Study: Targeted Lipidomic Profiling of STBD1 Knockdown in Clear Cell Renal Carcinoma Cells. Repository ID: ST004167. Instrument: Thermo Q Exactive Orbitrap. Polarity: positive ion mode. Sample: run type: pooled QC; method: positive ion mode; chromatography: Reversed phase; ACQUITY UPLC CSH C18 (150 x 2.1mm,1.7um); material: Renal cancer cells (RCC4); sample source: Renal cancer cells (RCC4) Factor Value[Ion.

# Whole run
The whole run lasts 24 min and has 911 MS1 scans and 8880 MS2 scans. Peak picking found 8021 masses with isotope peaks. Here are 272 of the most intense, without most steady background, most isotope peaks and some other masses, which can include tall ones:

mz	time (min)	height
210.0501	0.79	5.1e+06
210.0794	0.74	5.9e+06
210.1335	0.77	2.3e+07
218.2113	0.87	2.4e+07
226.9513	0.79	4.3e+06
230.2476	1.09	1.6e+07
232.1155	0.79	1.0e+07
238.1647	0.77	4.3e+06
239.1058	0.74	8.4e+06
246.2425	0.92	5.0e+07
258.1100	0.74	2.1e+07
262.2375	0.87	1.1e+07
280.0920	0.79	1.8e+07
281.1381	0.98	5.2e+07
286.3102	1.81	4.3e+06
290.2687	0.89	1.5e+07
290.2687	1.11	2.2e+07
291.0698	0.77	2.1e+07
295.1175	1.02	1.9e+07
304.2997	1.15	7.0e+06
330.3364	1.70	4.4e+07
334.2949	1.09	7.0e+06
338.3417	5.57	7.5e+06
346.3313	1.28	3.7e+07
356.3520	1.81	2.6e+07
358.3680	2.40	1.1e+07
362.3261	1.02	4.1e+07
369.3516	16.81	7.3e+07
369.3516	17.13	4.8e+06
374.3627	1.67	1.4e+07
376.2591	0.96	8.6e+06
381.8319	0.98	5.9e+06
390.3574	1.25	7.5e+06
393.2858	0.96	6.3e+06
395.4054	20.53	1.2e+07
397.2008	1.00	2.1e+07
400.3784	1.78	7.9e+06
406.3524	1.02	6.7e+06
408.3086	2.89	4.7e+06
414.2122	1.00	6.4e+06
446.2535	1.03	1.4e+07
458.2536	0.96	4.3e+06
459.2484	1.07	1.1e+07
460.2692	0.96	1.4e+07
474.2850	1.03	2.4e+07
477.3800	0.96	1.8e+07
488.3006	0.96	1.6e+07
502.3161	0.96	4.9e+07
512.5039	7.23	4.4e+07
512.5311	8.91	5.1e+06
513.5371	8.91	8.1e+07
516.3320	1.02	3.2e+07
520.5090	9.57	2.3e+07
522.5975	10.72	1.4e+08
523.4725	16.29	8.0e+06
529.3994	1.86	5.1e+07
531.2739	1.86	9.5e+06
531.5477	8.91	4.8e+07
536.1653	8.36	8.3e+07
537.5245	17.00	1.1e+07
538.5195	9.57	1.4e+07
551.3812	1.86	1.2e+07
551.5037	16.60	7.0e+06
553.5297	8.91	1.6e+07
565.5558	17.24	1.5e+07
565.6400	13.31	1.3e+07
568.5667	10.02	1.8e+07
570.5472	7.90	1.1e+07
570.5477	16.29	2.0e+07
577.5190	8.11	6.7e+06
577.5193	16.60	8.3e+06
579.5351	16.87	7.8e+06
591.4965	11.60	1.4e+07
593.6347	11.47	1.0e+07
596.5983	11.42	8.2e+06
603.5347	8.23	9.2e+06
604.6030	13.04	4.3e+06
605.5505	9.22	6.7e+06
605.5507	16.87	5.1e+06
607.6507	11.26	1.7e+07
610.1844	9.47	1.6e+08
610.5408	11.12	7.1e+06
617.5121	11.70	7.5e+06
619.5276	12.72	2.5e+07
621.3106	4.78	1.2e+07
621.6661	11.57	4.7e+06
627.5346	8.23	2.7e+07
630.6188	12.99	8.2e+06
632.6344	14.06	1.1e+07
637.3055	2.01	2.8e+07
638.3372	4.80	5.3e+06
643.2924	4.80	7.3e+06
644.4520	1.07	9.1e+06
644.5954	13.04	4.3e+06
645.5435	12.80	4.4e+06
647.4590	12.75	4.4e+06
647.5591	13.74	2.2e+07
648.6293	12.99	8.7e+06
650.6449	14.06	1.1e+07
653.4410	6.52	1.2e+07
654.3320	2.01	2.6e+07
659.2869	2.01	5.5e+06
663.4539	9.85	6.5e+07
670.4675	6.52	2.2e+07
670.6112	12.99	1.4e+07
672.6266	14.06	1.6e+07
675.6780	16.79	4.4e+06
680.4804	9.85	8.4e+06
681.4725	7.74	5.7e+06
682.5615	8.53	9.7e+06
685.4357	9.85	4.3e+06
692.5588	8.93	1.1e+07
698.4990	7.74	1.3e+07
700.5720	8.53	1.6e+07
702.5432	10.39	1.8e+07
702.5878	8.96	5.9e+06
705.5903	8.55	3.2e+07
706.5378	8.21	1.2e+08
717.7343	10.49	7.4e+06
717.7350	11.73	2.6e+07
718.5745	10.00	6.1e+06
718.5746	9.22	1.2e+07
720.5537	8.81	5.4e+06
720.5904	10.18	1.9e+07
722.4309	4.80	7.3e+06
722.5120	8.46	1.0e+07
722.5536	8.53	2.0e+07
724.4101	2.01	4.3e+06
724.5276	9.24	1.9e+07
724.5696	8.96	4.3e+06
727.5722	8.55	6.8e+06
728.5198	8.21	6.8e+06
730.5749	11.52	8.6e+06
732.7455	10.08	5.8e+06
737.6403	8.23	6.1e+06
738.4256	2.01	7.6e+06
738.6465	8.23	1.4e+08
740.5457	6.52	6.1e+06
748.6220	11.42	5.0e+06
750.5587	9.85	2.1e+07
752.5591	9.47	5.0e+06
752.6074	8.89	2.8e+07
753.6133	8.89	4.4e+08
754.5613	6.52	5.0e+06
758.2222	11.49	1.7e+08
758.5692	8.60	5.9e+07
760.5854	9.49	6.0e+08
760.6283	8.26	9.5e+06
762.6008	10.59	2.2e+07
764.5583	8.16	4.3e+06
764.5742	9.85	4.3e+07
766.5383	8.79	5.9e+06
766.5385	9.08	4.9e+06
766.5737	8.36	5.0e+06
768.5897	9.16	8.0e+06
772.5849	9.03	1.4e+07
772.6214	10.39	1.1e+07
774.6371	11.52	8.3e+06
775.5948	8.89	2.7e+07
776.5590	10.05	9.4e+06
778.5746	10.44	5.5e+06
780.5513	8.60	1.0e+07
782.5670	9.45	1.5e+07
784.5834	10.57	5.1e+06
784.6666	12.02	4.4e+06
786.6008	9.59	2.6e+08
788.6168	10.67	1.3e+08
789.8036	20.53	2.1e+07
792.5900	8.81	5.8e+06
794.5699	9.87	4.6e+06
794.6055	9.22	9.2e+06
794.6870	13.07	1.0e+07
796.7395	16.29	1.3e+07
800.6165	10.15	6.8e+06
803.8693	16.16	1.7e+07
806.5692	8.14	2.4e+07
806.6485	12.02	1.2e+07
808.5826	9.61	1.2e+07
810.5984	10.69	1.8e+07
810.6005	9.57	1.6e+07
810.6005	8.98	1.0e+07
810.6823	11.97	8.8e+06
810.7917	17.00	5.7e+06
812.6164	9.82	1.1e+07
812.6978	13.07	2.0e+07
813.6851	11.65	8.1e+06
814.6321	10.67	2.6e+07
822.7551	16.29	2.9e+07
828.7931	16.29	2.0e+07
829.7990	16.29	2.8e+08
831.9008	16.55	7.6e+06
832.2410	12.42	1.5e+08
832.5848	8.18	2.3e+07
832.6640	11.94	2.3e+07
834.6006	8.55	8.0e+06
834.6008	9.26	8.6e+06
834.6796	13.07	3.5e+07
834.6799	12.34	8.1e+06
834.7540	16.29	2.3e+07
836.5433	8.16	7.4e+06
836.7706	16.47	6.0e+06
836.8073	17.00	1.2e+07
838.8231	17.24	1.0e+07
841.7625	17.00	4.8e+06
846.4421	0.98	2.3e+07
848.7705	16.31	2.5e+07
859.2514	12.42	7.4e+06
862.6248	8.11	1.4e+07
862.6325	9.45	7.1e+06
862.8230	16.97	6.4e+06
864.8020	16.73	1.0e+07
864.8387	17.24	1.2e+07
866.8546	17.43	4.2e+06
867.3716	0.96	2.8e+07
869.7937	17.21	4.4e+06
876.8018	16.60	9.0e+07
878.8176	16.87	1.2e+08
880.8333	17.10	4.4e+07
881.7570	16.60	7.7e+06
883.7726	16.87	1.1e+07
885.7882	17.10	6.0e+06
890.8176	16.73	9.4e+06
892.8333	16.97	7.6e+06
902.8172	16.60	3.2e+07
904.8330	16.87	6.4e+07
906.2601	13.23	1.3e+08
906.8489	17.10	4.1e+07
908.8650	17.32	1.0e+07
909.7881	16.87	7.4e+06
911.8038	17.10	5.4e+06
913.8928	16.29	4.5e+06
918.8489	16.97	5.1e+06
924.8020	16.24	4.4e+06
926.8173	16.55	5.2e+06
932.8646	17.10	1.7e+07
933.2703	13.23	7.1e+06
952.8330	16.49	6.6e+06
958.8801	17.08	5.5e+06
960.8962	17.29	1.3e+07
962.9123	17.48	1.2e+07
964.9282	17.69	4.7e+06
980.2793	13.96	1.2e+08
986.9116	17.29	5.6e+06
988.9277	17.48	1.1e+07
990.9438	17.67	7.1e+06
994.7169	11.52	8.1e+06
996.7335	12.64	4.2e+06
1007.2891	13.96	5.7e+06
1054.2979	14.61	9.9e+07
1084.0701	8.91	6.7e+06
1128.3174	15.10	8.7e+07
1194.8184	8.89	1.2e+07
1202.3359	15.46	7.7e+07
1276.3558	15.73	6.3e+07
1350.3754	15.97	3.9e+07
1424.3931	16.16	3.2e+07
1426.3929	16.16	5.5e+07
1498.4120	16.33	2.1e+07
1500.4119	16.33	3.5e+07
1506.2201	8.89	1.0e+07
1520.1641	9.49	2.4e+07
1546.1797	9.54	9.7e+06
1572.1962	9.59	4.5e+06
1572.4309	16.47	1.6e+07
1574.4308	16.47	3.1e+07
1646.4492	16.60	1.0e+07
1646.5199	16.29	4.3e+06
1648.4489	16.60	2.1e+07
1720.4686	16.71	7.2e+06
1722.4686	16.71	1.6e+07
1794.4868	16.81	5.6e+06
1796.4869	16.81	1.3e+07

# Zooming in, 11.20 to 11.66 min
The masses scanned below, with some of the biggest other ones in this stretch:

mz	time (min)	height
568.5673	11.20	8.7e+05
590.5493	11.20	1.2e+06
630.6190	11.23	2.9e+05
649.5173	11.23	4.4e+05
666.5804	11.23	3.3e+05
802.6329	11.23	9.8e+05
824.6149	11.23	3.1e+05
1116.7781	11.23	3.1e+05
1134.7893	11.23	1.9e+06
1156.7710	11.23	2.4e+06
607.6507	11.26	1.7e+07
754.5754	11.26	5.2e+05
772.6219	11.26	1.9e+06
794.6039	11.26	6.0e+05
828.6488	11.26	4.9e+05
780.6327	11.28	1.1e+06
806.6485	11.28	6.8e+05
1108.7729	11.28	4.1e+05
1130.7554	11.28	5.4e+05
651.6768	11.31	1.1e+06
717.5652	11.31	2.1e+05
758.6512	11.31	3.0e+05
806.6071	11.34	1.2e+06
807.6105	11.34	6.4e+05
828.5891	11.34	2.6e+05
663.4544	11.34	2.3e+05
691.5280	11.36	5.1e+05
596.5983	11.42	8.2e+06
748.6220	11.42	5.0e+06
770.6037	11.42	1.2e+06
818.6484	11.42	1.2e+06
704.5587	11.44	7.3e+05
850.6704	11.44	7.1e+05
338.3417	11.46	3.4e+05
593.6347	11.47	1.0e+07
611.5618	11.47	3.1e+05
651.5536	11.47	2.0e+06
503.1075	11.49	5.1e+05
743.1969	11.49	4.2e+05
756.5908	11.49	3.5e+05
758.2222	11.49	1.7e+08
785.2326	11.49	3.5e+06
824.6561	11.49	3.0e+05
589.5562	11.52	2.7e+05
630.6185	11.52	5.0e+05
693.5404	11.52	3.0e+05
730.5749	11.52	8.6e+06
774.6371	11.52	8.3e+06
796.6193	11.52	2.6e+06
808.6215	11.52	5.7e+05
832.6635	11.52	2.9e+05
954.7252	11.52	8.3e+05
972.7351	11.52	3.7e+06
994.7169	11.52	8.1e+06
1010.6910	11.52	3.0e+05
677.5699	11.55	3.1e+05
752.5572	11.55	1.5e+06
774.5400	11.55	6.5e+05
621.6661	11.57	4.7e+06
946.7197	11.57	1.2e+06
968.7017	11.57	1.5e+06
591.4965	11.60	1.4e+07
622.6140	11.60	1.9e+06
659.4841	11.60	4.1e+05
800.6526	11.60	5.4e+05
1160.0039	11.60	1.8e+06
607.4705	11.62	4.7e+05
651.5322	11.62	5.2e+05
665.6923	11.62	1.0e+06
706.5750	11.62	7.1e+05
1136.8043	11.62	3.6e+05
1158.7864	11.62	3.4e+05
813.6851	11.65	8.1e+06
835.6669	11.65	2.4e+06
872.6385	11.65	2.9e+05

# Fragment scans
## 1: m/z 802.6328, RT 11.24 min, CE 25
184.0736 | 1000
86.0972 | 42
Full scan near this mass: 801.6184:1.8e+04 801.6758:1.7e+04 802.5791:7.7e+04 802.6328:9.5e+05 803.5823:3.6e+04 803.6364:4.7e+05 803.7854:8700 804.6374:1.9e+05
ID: Level 3: PC 37:1 | C45H88NO8P | [M+H]+.
Peaks:
- 86.0972 = C5H12N+
- 184.0736 = C5H15NO4P+

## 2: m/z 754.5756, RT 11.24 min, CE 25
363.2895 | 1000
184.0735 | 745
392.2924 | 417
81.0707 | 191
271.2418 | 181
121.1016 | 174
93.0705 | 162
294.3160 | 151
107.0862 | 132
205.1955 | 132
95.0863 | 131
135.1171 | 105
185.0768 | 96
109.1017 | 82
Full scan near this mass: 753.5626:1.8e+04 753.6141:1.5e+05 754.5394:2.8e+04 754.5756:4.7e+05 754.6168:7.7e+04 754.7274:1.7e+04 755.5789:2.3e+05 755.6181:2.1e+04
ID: Ion formula C43H81NO7P+; adduct and structure open. Class: Glycerophospholipids.
Peaks:
- 81.0707 = C6H9+
- 93.0705 = C7H9+
- 95.0863 = C7H11+
- 107.0862 = C8H11+
- 109.1017 = C8H13+
- 121.1016 = C9H13+
- 135.1171 = C10H15+
- 184.0735 = C5H15NO4P+
- 205.1955 = C15H25+
- 294.3160 = C20H40N+

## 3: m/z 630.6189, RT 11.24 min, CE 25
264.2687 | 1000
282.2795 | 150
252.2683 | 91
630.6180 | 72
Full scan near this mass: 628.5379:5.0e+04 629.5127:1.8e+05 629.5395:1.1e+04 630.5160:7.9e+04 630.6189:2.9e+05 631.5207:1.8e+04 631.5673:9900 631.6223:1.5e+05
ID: Ion formula C42H80NO2+; adduct and structure open.

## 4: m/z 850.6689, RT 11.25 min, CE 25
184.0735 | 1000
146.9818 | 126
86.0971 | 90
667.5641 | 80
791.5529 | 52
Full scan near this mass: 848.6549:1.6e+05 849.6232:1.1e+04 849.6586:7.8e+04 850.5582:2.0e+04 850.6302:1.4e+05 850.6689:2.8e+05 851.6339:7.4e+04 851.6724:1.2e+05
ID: Probably PC O-42:5, C50H92NO7P, as [M+H]+.
Peaks:
- 86.0971 = C5H12N+
- 184.0735 = C5H15NO4P+

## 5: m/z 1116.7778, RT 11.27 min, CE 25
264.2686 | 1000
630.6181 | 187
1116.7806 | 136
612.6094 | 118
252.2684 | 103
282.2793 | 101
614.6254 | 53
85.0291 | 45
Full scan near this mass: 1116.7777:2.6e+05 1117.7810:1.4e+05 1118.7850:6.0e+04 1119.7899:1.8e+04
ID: Best ion formula, uncertain: C60H110NO17+.

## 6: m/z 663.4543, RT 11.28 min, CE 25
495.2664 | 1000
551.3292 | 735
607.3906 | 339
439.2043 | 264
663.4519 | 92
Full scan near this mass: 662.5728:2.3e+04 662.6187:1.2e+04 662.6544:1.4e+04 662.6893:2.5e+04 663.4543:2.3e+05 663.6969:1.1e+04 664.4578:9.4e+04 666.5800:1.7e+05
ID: Likely Tris(2,4-di-tert-butylphenyl)phosphate, CC(C)(C)c1ccc(OP(=O)(Oc2ccc(C(C)(C)C)cc2C(C)(C)C)Oc2ccc(C(C)(C)C)cc2C(C)(C)C)c(C(C)(C)C)c1 (C42H63O4P, [M+H]+).

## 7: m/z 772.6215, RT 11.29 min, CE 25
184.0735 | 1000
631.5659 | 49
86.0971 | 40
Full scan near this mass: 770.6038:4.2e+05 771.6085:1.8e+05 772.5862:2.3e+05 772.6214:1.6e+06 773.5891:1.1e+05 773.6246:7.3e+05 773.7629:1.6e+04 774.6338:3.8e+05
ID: Lipid PC O-36:2 (C44H86NO7P, [M+H]+); chains and positions are not fixed.
Peaks:
- 86.0971 = C5H12N+
- 184.0735 = C5H15NO4P+

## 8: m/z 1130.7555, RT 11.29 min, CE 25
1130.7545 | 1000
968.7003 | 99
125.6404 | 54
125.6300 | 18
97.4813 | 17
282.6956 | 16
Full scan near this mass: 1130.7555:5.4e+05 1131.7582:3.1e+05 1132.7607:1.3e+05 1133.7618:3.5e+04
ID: Best ion formula, uncertain: C58H109NNaO18+.

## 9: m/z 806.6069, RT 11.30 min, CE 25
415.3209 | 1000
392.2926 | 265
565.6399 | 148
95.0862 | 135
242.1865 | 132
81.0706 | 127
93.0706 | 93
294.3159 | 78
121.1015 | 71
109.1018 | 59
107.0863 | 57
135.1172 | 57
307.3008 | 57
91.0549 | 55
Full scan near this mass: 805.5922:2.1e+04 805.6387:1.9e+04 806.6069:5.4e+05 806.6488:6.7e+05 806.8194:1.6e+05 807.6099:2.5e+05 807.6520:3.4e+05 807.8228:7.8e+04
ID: Ion formula C47H85NO7P+; adduct and structure open. The spectrum may be mixed.

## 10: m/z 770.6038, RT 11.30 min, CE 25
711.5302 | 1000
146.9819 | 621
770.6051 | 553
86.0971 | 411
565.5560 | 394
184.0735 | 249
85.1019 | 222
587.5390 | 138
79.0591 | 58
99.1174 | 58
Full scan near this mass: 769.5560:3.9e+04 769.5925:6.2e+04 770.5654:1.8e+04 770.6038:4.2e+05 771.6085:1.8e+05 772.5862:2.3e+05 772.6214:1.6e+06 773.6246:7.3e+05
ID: Ion formula C42H86NNaO7P+; adduct and structure open. Class: Glycerophospholipids. Another ion of the same compound would help confirm this.
Peaks:
- 85.1019 = C6H13+
- 86.0971 = C5H12N+
- 99.1174 = C7H15+
- 146.9819 = C2H5NaO4P+
- 587.5390 = C37H72NaO3+ (loss of C5H14NO4P)
- 770.6051 = C42H86NNaO7P+ precursor

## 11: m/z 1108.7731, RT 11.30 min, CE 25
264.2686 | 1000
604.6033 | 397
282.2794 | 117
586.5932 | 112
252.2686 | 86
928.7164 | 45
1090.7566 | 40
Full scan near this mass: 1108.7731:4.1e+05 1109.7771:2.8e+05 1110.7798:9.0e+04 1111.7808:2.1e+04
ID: Ion formula C58H110NO18+; adduct and structure open.

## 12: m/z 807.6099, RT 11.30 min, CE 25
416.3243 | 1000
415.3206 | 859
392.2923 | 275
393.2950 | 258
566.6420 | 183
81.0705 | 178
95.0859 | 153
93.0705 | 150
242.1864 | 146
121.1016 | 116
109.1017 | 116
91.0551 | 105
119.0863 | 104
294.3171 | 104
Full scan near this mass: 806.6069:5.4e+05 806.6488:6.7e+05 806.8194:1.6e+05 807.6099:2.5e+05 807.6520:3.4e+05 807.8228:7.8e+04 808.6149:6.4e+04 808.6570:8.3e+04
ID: Ion formula C47H85NO7P+; adduct and structure open. What was isolated is the M+1 isotope of that ion. The spectrum may be mixed.

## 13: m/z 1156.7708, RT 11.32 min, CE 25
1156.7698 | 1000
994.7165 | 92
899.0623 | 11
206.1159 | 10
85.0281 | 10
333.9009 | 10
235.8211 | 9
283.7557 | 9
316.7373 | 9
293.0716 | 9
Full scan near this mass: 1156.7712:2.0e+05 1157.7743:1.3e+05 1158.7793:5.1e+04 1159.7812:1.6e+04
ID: Best ion formula, uncertain: C60H111NNaO18+. A better scan would help confirm this.
Possible structures for C60H111NO18 [M+Na]+ (probability):
- CCCCCCCCC=CCCCCCCCCCCCCCC(=O)NC(COC1OC(CO)C(OC2OC(CO)C(OC3OC(CO)C(O)C(O)C3O)C(O)C2O)C(O)C1O)C(O)C=CCCCCCCCCCCCCC 0.11
- iGb3Cer d18:1/24:1, CCCCCCCCC=CCCCCCCCCCCCCCC(=O)NC(COC1OC(CO)C(OC2OC(CO)C(O)C(OC3OC(CO)C(O)C(O)C3O)C2O)C(O)C1O)C(O)C=CCCCCCCCCCCCCC 0.09
- CCCC=CCCC=CC(O)C(COC1OC(CO)C(OC2OC(CO)C(OC3OC(CO)C(O)C(O)C3O)C(O)C2O)C(O)C1O)NC(=O)CCCCCCCCCCCCCCCCCCCCCCCCCCCCC 0.03
- something else 0.77
Peaks:
- 85.0281 = C4H5O2+
- 206.1159 = C10H17NNaO2+
- 1156.7698 = C60H111NNaO18+ precursor

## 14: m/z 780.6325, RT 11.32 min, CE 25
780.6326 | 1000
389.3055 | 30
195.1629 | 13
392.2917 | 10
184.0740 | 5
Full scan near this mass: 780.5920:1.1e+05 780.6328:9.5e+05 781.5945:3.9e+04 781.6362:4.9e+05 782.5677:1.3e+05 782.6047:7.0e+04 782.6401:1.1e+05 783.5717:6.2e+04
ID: Probably HexCer 38:0;O2, C44H87NO8, as [M+Na]+. Another ion of the same compound would help confirm this.
Peaks:
- 389.3055 = C23H42NaO3+
- 780.6326 = C44H87NNaO8+ precursor

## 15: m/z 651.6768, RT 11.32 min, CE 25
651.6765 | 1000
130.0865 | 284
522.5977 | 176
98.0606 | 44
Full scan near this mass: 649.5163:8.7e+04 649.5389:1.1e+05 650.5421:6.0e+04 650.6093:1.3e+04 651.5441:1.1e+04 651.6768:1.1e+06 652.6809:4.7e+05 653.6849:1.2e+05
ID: By mass alone: 130.0865 C6H12NO2+, 98.0606 C5H8NO+. Formula: undetermined. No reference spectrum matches.

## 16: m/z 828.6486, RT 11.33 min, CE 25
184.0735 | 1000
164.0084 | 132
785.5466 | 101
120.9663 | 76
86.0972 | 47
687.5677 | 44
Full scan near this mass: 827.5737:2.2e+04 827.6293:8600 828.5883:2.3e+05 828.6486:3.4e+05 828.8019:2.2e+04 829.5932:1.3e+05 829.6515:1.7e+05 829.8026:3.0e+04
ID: Ion formula C47H91NO8P+; adduct and structure open. Class: Glycerophospholipids.
Peaks:
- 86.0972 = C5H12N+
- 184.0735 = C5H15NO4P+

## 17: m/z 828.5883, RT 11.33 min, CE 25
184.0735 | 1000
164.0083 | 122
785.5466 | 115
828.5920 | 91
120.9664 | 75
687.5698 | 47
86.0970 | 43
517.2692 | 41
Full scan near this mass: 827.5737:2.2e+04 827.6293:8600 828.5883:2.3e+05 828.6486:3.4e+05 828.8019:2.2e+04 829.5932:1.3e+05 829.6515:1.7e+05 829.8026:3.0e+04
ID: Ion formula C47H84NNaO7P+; adduct and structure open. Class: Glycerophospholipids. Another ion of the same compound would help confirm this.
Peaks:
- 86.0970 = C5H12N+
- 164.0083 = C2H8NNaO4P+
- 828.5920 = C47H84NNaO7P+ precursor

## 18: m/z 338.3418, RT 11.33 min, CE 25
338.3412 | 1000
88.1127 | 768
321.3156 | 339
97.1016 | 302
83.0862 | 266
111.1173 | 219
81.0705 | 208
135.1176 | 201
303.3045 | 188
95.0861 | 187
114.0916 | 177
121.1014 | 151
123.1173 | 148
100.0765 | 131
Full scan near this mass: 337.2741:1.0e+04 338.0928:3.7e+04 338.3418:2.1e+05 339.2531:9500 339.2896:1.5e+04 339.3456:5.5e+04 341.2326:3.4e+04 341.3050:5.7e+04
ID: Precursor loses NH3 to 321.3156. By mass alone: 135.1176 C10H15+, 123.1173 C9H15+, 121.1014 C9H13+, 114.0916 C6H12NO+, 111.1173 C8H15+, 100.0765 C5H10NO+, 97.1016 C7H13+, 95.0861 C7H11+, 88.1127 C5H14N+, 83.0862 C6H11+, 81.0705 C6H9+. Formula: undetermined. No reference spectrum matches.

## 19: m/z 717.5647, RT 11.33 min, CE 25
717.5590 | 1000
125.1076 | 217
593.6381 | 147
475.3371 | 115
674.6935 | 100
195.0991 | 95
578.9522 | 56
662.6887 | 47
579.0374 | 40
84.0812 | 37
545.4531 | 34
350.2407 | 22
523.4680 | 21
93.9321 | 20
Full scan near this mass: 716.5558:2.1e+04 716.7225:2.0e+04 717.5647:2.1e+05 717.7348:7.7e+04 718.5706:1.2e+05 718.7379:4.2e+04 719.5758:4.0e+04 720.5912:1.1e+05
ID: By mass alone: 125.1076 C7H13N2+, 84.0812 C5H10N+. Formula: undetermined. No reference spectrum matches.

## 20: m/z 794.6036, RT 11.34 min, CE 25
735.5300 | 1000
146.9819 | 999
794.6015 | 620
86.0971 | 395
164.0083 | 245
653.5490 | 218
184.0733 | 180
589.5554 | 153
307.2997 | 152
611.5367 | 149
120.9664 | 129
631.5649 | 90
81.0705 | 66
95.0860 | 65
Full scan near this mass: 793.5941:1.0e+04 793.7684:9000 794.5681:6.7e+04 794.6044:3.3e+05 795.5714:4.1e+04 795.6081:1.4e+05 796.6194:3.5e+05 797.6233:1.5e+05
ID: Appears at about the same time as scan 7, and together they fit one molecule, C44H86NO7P, as [M+H]+ there and [M+Na]+ here. Going by this scan only: By mass alone: 95.0860 C7H11+, 86.0971 C5H12N+, 81.0705 C6H9+. Formula: undetermined. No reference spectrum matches.

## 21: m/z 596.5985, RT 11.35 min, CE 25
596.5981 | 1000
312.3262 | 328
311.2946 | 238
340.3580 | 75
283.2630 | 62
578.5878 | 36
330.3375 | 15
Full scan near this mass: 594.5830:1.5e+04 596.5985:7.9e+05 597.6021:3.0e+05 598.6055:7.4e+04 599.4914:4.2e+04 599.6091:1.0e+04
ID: Ion formula C38H78NO3+; adduct and structure open.

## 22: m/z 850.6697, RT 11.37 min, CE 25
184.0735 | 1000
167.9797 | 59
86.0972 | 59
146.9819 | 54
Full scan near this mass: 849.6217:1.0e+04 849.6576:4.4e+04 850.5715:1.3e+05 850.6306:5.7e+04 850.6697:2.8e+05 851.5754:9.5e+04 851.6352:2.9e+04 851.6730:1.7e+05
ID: Probably PC O-42:5, C50H92NO7P, as [M+H]+.
Peaks:
- 86.0972 = C5H12N+
- 184.0735 = C5H15NO4P+

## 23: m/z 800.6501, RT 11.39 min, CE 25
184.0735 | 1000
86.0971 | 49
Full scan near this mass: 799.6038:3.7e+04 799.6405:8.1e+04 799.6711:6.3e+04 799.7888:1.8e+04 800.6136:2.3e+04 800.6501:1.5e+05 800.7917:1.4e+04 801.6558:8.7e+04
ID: Likely formula C46H90NO7P ([M+H]+, ion C46H91NO7P+). Class: Glycerophospholipids.
Peaks:
- 86.0971 = C5H12N+
- 184.0735 = C5H15NO4P+

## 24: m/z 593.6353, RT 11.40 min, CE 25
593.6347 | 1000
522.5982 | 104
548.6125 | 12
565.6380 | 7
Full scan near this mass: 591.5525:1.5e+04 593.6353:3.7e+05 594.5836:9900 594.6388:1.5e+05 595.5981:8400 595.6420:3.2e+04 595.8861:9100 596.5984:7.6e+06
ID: Best ion formula, uncertain: C39H81N2O+.
Possible structures for C39H80N2O [M+H]+ (probability):
- CCCCCCCCCCCCCCCCCCN(CCCCCCCCCCCCCCCCCC)CCNC=O (in silico) 0.12
- something else 0.88
Peaks:
- 522.5982 = C36H76N+ (loss of C3H5NO)
- 593.6347 = C39H81N2O+ precursor

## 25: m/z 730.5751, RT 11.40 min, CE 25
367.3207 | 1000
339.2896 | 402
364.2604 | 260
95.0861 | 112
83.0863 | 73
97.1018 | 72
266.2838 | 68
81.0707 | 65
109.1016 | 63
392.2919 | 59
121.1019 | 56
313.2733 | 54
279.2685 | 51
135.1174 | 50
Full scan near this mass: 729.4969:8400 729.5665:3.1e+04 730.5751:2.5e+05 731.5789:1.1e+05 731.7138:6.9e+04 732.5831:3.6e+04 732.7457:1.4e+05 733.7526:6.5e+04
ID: Ion formula C41H81NO7P+; adduct and structure open.

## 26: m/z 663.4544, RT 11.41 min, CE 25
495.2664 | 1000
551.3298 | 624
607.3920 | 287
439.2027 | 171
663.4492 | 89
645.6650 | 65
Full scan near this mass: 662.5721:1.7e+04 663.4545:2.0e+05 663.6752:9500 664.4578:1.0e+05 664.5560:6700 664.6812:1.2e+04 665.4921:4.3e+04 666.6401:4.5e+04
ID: Likely Tris(2,4-di-tert-butylphenyl)phosphate, CC(C)(C)c1ccc(OP(=O)(Oc2ccc(C(C)(C)C)cc2C(C)(C)C)Oc2ccc(C(C)(C)C)cc2C(C)(C)C)c(C(C)(C)C)c1 (C42H63O4P, [M+H]+).

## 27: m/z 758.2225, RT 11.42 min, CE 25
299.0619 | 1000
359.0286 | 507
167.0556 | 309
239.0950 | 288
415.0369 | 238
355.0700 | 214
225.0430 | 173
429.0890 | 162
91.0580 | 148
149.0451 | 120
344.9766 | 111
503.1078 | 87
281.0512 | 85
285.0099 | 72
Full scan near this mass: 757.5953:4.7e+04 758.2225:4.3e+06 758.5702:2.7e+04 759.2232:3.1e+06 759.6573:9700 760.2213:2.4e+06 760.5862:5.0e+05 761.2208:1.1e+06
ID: Reads as siloxane background ion.

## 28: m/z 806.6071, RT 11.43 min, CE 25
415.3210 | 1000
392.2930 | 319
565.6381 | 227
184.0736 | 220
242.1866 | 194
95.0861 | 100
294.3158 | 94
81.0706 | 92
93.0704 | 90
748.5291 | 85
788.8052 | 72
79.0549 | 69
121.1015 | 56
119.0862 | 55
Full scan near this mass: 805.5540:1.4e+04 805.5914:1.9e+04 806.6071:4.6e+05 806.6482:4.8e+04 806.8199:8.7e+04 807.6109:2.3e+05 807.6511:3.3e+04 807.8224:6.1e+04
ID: Ion formula C47H85NO7P+; adduct and structure open.

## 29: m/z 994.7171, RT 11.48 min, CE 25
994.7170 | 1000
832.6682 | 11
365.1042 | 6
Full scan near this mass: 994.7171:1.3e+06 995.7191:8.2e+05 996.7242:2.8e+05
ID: Likely formula C54H101NO13 ([M+Na]+, ion C54H101NNaO13+). Class: Sphingolipids.
Peaks:
- 365.1042 = C21H17O6+
- 832.6682 = C48H91NNaO8+ (loss of C6H10O5)
- 994.7170 = C54H101NNaO13+ precursor

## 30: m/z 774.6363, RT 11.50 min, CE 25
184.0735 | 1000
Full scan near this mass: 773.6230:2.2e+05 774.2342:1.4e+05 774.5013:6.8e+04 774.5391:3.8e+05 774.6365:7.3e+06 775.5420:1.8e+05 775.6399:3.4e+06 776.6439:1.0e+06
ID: Likely formula C44H88NO7P ([M+H]+, ion C44H89NO7P+). Class: Glycerophospholipids.
Peaks:
- 184.0735 = C5H15NO4P+

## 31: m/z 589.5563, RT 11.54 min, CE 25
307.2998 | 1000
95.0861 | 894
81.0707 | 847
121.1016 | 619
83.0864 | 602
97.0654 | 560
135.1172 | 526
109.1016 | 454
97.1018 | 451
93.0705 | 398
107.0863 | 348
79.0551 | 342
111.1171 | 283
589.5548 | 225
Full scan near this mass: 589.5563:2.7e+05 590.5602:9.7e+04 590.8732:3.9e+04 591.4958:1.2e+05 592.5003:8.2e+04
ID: Ion formula C39H73O3+; adduct and structure open.
Peaks:
- 79.0551 = C6H7+
- 81.0707 = C6H9+
- 83.0864 = C6H11+
- 93.0705 = C7H9+
- 95.0861 = C7H11+
- 97.0654 = C6H9O+
- 97.1018 = C7H13+
- 107.0863 = C8H11+
- 109.1016 = C8H13+
- 111.1171 = C8H15+
- 121.1016 = C9H13+
- 135.1172 = C10H15+
- 589.5548 = C39H73O3+ precursor

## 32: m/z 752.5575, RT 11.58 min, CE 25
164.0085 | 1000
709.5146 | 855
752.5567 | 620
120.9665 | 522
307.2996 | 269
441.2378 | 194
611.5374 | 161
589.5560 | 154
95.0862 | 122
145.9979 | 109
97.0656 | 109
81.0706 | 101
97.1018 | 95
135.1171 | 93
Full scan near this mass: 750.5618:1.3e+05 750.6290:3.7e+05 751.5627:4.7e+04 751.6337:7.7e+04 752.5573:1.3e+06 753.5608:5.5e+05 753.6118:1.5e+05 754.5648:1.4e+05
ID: Appears at about the same time as scan 25, and together they fit one molecule, C41H80NO7P, as [M+H]+ there and [M+Na]+ here. The ion is then C41H80NNaO7P+.
Peaks:
- 81.0706 = C6H9+
- 95.0862 = C7H11+
- 97.0656 = C6H9O+
- 97.1018 = C7H13+
- 135.1171 = C10H15+
- 145.9979 = C2H6NNaO3P+
- 164.0085 = C2H8NNaO4P+
- 307.2996 = C19H40NaO+
- 589.5560 = C37H74NaO3+ (loss of C4H6NO4P)
- 752.5567 = C41H80NNaO7P+ precursor

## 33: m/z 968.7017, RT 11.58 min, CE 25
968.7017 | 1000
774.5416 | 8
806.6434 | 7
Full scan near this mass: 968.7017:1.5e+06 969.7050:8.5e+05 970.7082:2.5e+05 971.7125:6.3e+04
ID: Lipid Hex2Cer 40:1;O2 (C52H99NO13, [M+Na]+); chains and positions are not fixed. Another ion of the same compound would help confirm this.
Peaks:
- 774.5416 = C41H76NO12+ (loss of C11H23NaO)
- 968.7017 = C52H99NNaO13+ precursor

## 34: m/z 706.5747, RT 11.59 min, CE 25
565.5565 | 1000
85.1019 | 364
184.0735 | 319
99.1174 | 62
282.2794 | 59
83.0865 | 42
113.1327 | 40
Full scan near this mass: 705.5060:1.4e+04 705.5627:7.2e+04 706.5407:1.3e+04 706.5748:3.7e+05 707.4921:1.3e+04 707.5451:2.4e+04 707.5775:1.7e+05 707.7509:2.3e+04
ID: Ion formula C39H81NO7P+; adduct and structure open. Class: Glycerophospholipids.
Peaks:
- 83.0865 = C6H11+
- 85.1019 = C6H13+
- 99.1174 = C7H15+
- 113.1327 = C8H17+
- 184.0735 = C5H15NO4P+
- 565.5565 = C37H73O3+ (loss of C2H8NO4P)

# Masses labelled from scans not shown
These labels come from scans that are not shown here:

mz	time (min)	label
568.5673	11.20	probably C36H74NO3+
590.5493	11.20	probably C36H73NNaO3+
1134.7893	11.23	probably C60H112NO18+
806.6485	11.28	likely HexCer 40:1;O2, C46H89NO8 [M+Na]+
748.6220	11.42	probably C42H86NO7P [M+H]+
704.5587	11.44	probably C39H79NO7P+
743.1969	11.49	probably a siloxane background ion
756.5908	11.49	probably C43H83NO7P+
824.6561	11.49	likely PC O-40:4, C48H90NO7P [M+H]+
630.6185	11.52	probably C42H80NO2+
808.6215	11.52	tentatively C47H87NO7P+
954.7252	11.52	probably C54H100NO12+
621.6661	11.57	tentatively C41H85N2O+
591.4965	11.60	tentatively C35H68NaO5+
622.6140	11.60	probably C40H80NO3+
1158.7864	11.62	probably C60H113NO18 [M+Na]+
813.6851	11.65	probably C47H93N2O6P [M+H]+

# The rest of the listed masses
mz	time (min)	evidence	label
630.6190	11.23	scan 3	probably C42H80NO2+
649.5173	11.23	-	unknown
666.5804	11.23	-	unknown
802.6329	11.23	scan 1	PC 37:1, C45H88NO8P [M+H]+
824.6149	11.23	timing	probably [M+Na]+ of the molecule that gives 802.6329 (PC 37:1)
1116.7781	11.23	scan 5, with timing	probably [M+H-H2O]+ of the molecule that gives 1134.7893 (C60H111NO18)
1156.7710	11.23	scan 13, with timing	probably [M+Na]+ of the molecule that gives 1134.7893 (C60H111NO18)
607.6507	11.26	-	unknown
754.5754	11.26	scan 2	C43H81NO7P+
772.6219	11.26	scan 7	PC O-36:2, C44H86NO7P [M+H]+
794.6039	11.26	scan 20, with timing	probably [M+Na]+ of the molecule that gives 772.6219 (PC O-36:2)
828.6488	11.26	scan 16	C47H91NO8P+
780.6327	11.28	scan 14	likely HexCer 38:0;O2, C44H87NO8 [M+Na]+
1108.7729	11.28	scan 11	probably C58H110NO18+
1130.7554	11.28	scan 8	tentatively C58H109NNaO18+
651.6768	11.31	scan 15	unknown
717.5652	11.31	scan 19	unknown
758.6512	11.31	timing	probably [M+H]+ of the molecule that gives 780.6327 (likely HexCer 38:0;O2)
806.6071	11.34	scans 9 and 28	probably C47H85NO7P+ (the spectrum may be mixed)
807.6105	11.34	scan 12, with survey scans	probably an isotope peak of 806.6071
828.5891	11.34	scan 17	probably C47H84NNaO7P+
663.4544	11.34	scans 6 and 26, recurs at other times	likely Tris(2,4-di-tert-butylphenyl)phosphate, C42H63O4P [M+H]+, usually a lab contaminant (perhaps background, or a peak's tail)
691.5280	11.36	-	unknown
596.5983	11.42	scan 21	probably C38H78NO3+
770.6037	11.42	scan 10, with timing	probably [M+Na]+ of the molecule that gives 748.6220 (C42H86NO7P)
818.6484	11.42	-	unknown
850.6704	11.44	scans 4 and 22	likely PC O-42:5, C50H92NO7P [M+H]+
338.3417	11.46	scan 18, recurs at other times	unknown (perhaps background, or a peak's tail)
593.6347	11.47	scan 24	tentatively C39H81N2O+
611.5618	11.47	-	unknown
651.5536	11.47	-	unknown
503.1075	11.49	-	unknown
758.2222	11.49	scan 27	probably a siloxane background ion
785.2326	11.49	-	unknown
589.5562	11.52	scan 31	C39H73O3+
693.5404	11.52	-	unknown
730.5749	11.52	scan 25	probably C41H81NO7P+, which with 752.5572 fits [M+H]+ of C41H80NO7P
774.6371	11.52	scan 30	probably C44H88NO7P [M+H]+
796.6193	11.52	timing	probably [M+Na]+ of the molecule that gives 774.6371 (C44H88NO7P)
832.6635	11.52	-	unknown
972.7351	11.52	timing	probably [M+H]+ of the molecule that gives 994.7169 (C54H101NO13)
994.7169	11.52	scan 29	probably C54H101NO13 [M+Na]+
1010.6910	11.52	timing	probably [M+K]+ of the molecule that gives 994.7169 (C54H101NO13)
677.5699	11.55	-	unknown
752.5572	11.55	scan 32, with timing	probably [M+Na]+ of the molecule that gives 730.5749 (C41H80NO7P)
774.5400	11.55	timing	probably an in-source fragment of the molecule that gives 968.7017 (likely Hex2Cer 40:1;O2)
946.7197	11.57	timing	probably [M+H]+ of the molecule that gives 968.7017 (likely Hex2Cer 40:1;O2)
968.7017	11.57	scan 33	likely Hex2Cer 40:1;O2, C52H99NO13 [M+Na]+
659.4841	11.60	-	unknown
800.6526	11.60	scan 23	probably C46H90NO7P [M+H]+
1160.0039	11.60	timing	probably [2M+Na]+ of the molecule that gives 591.4965 (tentatively C35H68O5)
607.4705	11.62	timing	probably [M+K]+ of the molecule that gives 591.4965 (tentatively C35H68O5)
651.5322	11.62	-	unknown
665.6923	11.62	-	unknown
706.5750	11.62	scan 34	C39H81NO7P+
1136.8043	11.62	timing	probably [M+H]+ of the molecule that gives 1158.7864 (C60H113NO18)
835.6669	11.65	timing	probably [M+Na]+ of the molecule that gives 813.6851 (C47H93N2O6P)
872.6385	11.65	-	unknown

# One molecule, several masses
- At 11.23 min, 2 masses probably come from one molecule, PC 37:1 (C45H88NO8P): 802.6329 [M+H]+ and 824.6149 [M+Na]+.
- At 11.23 min, 3 masses probably come from one molecule, C60H111NO18: 1134.7893 [M+H]+, 1156.7710 [M+Na]+ and 1116.7781 [M+H-H2O]+.
- At 11.26 min, 2 masses probably come from one molecule, PC O-36:2 (C44H86NO7P): 772.6219 [M+H]+ and 794.6039 [M+Na]+.
- At 11.28 min, 2 masses probably come from one molecule, likely HexCer 38:0;O2 (C44H87NO8): 780.6327 [M+Na]+ and 758.6512 [M+H]+.
- At 11.42 min, 2 masses probably come from one molecule, C42H86NO7P: 748.6220 [M+H]+ and 770.6037 [M+Na]+.
- At 11.52 min, 2 masses probably come from one molecule, C44H88NO7P: 774.6371 [M+H]+ and 796.6193 [M+Na]+.
- At 11.52 min, 3 masses probably come from one molecule, C54H101NO13: 994.7169 [M+Na]+, 972.7351 [M+H]+ and 1010.6910 [M+K]+.
- At 11.52 min, 2 masses probably come from one molecule, C41H80NO7P: 730.5749 [M+H]+ and 752.5572 [M+Na]+.
- At 11.57 min, 3 masses probably come from one molecule, likely Hex2Cer 40:1;O2 (C52H99NO13): 968.7017 [M+Na]+, 946.7197 [M+H]+ and 774.5400 fragment.
- At 11.60 min, 3 masses probably come from one molecule, C35H68O5: 591.4965 [M+Na]+, 607.4705 [M+K]+ and 1160.0039 [2M+Na]+.
- At 11.62 min, 2 masses probably come from one molecule, C60H113NO18: 1158.7864 [M+Na]+ and 1136.8043 [M+H]+.
- At 11.65 min, 2 masses probably come from one molecule, C47H93N2O6P: 813.6851 [M+H]+ and 835.6669 [M+Na]+.